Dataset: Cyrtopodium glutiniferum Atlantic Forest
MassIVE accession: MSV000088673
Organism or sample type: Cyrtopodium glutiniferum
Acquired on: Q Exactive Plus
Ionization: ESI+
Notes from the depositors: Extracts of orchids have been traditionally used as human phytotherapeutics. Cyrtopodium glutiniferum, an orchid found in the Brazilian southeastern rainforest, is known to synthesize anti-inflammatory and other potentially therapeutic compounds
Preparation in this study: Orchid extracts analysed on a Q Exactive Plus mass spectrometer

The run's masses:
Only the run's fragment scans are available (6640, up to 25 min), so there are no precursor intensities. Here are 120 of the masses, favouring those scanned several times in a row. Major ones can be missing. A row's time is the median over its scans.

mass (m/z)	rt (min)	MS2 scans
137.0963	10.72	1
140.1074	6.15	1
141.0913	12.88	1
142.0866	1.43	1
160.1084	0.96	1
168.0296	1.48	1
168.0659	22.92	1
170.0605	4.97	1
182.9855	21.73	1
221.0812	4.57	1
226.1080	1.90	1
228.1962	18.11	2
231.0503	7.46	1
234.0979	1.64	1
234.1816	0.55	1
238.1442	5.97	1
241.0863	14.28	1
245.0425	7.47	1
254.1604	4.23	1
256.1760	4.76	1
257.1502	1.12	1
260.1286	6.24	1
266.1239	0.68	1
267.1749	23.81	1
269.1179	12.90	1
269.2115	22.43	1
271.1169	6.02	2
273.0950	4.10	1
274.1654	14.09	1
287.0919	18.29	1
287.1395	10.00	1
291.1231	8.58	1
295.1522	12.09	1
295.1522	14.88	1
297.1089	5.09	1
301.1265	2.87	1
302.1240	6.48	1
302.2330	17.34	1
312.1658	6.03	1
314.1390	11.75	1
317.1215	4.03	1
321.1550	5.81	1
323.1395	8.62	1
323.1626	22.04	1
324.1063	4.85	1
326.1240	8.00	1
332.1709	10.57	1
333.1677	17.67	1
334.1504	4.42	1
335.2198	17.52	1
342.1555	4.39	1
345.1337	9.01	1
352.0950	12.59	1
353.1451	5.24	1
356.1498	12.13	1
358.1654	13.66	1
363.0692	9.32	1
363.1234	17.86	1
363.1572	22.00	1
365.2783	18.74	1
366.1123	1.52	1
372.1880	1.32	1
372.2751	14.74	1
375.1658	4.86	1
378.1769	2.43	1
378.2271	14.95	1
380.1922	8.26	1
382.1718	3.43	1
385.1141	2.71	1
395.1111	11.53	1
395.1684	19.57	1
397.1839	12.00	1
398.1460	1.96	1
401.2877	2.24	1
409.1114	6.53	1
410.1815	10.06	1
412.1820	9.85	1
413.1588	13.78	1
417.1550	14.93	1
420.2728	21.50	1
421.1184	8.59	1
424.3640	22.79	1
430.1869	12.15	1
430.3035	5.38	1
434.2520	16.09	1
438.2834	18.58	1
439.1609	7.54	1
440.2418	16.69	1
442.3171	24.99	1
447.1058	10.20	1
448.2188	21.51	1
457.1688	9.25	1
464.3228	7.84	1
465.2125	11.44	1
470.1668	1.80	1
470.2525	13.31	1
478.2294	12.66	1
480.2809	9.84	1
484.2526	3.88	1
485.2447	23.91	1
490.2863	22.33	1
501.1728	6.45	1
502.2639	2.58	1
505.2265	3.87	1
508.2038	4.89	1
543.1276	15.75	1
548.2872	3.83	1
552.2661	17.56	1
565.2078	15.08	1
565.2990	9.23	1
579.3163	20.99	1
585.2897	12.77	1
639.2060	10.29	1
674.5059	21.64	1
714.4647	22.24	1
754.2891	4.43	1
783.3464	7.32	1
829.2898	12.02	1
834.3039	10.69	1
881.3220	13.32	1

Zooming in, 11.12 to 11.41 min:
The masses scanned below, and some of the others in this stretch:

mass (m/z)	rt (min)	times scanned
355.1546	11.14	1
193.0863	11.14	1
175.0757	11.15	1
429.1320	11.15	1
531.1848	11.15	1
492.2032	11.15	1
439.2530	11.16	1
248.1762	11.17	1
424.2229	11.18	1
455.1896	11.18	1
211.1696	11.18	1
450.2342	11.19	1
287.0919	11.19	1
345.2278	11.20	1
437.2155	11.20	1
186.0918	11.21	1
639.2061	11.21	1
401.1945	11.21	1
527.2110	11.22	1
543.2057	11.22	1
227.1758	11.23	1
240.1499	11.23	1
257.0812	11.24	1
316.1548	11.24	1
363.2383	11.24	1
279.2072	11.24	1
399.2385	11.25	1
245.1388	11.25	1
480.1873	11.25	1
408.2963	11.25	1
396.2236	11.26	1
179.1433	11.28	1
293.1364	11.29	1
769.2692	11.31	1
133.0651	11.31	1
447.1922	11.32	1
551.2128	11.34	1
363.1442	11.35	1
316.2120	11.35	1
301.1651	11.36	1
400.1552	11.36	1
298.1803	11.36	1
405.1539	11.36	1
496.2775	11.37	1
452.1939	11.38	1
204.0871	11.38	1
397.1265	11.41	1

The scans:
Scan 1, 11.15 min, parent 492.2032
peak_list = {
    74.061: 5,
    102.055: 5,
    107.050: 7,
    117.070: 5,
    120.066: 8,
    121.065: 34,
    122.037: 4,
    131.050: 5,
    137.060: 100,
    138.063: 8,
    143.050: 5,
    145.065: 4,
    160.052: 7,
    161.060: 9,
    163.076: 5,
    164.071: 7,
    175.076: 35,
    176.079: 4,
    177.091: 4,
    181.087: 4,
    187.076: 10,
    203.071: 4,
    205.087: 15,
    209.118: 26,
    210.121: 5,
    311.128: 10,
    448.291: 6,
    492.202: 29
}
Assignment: Tentative composition C28H30NO7+.

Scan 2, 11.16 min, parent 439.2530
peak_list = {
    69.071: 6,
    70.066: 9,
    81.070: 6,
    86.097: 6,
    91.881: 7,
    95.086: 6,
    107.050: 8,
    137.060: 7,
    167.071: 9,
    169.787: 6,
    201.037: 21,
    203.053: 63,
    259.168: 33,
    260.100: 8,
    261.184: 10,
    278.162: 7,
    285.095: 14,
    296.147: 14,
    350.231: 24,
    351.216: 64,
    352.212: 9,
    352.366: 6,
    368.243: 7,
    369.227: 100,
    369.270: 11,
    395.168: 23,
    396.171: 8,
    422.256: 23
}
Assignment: Small ions: 95.086 C7H11+, 86.097 C5H12N+, 81.070 C6H9+, 70.066 C4H8N+, 69.071 C5H9+.

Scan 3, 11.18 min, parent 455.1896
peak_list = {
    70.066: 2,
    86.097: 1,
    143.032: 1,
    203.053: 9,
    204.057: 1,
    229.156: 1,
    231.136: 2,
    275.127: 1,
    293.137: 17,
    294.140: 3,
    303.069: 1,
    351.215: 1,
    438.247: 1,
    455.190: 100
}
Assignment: Ion C20H32NaO10+, likely [M+Na]+ of C20H32O10; structure open.

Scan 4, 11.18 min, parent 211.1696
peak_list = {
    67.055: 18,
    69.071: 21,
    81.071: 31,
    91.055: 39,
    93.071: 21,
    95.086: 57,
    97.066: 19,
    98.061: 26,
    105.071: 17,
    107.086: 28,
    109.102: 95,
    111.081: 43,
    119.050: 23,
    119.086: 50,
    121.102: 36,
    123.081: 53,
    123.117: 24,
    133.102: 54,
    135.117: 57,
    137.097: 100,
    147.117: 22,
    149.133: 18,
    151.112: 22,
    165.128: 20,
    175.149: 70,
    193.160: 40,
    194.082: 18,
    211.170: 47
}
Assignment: Ion formula C13H23O2+; adduct and structure open.

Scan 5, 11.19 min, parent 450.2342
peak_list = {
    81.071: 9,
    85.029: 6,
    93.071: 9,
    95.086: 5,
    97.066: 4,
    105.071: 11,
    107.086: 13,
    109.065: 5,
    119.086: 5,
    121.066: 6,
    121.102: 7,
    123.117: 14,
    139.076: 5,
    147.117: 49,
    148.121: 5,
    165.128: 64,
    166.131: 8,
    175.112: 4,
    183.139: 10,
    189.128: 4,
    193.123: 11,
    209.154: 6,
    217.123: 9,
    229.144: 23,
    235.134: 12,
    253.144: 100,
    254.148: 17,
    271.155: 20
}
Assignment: Elutes with scan 3, and together they fit one molecule, C20H32O10, as [M+Na]+ there and [M+NH4]+ here. That would make the ion C20H36NO10+.

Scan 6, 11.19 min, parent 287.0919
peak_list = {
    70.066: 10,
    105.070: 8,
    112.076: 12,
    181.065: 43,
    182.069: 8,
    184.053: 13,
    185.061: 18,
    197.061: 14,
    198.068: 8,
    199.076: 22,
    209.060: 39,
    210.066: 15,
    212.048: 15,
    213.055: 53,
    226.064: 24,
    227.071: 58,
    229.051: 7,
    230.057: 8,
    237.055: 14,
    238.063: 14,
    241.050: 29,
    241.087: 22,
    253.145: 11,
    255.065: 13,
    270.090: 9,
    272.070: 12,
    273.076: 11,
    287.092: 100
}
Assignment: Fragment formulas: 227.071 C14H11O3+, 213.055 C13H9O3+, 209.060 C14H9O2+, 181.065 C13H9O+. Formula C16H14O5 ([M+H]+), rings plus double bonds: 10. No structure assigned.

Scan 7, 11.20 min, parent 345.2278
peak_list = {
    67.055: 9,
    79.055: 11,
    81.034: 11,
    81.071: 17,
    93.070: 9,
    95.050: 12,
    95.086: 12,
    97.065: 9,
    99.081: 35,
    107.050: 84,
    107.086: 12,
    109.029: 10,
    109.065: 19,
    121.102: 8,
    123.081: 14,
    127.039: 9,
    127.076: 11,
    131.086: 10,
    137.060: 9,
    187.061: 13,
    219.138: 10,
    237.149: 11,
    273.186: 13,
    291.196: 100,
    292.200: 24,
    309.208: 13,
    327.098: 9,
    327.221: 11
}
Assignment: Ion formula C18H33O6+; adduct and structure open.

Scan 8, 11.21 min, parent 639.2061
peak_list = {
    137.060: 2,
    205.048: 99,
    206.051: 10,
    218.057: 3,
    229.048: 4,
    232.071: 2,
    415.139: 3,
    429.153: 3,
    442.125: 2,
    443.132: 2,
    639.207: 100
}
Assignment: Ion C31H36NaO13+, likely [M+Na]+ of C31H36O13; structure open.

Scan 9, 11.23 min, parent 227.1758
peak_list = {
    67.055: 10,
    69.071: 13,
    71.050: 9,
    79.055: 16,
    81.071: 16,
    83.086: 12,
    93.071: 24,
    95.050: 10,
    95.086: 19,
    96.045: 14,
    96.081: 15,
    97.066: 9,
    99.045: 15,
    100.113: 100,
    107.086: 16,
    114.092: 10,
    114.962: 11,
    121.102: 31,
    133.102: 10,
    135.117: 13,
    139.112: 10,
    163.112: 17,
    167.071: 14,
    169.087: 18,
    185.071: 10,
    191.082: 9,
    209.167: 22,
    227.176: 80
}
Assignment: Mass differences fit H2O to 209.167. Tentative composition C12H23N2O2+.

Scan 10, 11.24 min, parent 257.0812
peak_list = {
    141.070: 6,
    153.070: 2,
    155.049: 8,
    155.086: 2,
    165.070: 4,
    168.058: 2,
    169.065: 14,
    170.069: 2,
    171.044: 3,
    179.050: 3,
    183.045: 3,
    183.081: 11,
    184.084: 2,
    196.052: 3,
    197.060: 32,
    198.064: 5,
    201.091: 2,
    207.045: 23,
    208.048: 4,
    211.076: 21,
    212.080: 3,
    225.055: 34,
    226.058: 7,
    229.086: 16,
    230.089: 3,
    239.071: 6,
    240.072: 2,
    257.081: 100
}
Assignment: Ion formula C15H13O4+; adduct and structure open.

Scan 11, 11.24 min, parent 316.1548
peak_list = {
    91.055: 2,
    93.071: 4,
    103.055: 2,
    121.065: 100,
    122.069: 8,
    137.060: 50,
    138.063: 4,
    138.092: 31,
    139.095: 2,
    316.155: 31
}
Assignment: Ion formula C18H22NO4+; adduct and structure open. Class: Phenols.

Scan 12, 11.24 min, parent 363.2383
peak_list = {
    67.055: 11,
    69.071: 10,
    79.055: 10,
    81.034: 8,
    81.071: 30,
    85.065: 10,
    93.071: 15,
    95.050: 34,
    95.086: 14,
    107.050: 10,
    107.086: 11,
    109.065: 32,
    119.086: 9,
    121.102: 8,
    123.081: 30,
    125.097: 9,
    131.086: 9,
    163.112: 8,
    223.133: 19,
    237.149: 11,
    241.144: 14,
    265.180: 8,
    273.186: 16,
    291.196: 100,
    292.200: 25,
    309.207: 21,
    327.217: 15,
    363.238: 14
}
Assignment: Ion C18H35O7+, likely [M+H]+ of C18H34O7; structure open.

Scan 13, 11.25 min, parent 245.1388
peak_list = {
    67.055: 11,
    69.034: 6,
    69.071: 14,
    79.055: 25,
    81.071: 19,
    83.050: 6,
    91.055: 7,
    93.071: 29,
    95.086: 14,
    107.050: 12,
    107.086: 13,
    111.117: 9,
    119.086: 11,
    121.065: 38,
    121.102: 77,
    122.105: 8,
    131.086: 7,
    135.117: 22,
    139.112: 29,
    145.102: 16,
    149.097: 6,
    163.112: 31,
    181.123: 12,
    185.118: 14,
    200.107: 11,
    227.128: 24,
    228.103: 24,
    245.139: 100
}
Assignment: Assigned product ions: 121.102 C9H13+, 121.065 C8H9O+. Ion formula C12H21O5+; adduct and structure open.

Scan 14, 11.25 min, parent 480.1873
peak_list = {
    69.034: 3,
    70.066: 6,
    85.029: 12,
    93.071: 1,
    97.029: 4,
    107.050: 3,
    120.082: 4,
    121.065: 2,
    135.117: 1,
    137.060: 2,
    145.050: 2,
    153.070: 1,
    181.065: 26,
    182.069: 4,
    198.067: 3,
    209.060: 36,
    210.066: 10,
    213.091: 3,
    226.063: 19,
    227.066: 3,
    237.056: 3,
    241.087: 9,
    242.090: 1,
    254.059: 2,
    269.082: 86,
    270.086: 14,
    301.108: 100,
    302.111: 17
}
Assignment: Ion C23H30NO10+, likely [M+NH4]+ of C23H26O10; structure open.

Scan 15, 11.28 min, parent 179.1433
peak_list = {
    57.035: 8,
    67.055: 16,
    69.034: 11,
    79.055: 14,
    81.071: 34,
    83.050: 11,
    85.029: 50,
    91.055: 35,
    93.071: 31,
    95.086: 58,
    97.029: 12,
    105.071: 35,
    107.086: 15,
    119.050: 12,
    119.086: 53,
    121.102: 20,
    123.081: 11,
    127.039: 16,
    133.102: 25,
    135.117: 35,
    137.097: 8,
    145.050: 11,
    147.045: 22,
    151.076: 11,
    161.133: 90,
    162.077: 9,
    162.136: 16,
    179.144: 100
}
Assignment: Mass differences fit H2O to 161.133, C2H6O to 133.102, C4H8 to 123.081. Small ions: 161.133 C12H17+, 135.117 C10H15+, 119.086 C9H11+, 95.086 C7H11+, 91.055 C7H7+. Commonly read as 91.055 (benzyl or tropylium), though other structures fit. Candidate ion formulas, none certain: C12H19O+, score 0.97.

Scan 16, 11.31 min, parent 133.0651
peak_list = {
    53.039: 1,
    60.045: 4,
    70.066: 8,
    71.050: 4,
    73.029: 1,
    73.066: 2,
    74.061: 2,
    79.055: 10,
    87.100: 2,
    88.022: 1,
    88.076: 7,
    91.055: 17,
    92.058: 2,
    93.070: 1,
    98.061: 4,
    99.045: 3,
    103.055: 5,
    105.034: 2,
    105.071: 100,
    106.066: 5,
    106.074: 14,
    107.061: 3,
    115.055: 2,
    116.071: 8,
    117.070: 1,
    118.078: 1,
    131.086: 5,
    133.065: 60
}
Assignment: Ion formula C9H9O+; adduct and structure open.

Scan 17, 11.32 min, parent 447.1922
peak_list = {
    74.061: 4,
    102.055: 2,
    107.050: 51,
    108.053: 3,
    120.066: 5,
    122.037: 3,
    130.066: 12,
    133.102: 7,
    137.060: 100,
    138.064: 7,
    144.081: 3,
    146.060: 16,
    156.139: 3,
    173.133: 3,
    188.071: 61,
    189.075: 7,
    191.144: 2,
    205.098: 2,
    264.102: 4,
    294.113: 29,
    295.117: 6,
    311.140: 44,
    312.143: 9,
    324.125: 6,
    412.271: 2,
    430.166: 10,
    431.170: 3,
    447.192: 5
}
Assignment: Ion C26H27N2O5+, likely [M+H]+ of C26H26N2O5; structure open.

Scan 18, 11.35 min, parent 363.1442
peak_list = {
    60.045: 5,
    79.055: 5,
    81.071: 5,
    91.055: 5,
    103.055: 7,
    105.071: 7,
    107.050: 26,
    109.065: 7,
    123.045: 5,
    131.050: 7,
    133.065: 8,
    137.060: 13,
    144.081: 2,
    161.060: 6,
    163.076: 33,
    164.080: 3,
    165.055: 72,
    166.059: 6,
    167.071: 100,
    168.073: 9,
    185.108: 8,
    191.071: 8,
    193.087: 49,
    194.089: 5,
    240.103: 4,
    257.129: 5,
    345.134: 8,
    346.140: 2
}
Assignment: Ion formula C19H23O7+; adduct and structure open.

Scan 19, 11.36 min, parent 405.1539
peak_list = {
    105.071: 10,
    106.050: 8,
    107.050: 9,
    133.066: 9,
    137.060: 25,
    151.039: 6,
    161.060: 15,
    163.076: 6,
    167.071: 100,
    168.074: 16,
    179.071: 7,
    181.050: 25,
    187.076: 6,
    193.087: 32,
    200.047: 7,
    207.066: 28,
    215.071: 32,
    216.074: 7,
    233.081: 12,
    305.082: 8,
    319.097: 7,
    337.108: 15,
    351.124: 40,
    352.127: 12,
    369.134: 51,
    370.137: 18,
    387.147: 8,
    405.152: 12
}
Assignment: Fragment formulas: 369.134 C21H21O6+, 167.071 C9H11O3+. Ion C21H25O8+, likely [M+H]+ of C21H24O8; structure open.

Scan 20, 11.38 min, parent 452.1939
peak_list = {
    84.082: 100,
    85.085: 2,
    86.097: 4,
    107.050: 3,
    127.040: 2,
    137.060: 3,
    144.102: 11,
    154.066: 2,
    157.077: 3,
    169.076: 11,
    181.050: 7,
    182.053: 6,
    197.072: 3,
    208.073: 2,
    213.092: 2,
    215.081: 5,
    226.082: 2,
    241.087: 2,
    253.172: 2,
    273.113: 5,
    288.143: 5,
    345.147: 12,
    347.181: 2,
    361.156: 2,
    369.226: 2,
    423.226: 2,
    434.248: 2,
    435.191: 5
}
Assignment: Small ions: 144.102 C7H14NO2+, 84.082 C5H10N+. Commonly read as 84.082 (lysine or pipecolate immonium), though other structures fit.

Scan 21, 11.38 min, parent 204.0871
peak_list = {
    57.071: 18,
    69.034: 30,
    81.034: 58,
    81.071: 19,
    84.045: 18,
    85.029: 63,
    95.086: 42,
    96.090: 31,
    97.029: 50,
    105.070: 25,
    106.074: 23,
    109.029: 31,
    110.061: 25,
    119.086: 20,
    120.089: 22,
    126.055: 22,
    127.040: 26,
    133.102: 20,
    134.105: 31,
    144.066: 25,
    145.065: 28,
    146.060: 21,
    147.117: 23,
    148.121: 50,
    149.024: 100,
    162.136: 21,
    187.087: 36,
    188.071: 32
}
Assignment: Mass differences fit C2H4O2 to 144.066. Tentative composition C8H14NO5+.

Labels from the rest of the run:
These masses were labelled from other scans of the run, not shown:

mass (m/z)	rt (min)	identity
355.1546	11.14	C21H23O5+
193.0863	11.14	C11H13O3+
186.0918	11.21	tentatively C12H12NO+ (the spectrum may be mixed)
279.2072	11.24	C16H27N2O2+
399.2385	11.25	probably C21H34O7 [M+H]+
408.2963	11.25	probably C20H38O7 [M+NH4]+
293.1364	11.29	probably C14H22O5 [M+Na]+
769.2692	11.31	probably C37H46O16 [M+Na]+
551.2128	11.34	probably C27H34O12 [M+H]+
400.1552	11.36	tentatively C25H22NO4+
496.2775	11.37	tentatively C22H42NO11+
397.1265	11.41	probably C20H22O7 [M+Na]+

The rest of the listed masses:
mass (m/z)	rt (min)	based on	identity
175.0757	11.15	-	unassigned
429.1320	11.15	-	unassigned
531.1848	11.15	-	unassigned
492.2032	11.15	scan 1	tentatively C28H30NO7+
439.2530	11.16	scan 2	unassigned
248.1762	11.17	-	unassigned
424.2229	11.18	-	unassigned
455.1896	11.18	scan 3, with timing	probably [M+Na]+ of the molecule that gives 450.2342 (C20H32O10)
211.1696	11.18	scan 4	C13H23O2+
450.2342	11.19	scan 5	probably C20H32O10 [M+NH4]+
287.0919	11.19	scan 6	probably C16H14O5 [M+H]+
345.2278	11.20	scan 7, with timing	probably [M+H-H2O]+ of the molecule that gives 363.2383 (C18H34O7)
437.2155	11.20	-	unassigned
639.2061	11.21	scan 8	probably C31H36O13 [M+Na]+
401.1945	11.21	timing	probably [M+K]+ of the molecule that gives 363.2383 (C18H34O7)
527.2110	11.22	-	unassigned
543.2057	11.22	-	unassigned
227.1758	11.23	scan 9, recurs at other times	tentatively C12H23N2O2+ (perhaps background, or a peak's tail)
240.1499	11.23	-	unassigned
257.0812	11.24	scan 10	C15H13O4+
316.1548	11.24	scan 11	C18H22NO4+
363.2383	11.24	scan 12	probably C18H34O7 [M+H]+
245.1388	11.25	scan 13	C12H21O5+
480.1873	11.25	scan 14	probably C23H26O10 [M+NH4]+
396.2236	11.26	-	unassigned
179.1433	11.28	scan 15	unassigned
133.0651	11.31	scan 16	C9H9O+
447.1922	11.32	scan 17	probably C26H26N2O5 [M+H]+
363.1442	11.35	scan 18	C19H23O7+
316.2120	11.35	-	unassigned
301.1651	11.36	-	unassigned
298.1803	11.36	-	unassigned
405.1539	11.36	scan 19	probably C21H24O8 [M+H]+
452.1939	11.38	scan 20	unassigned
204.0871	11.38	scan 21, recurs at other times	tentatively C8H14NO5+ (perhaps background, or a peak's tail)

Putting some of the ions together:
- At 11.19 min, 2 masses probably come from one molecule, C20H32O10: 450.2342 [M+NH4]+ and 455.1896 [M+Na]+.
- At 11.24 min, 3 masses probably come from one molecule, C18H34O7: 363.2383 [M+H]+, 401.1945 [M+K]+ and 345.2278 [M+H-H2O]+.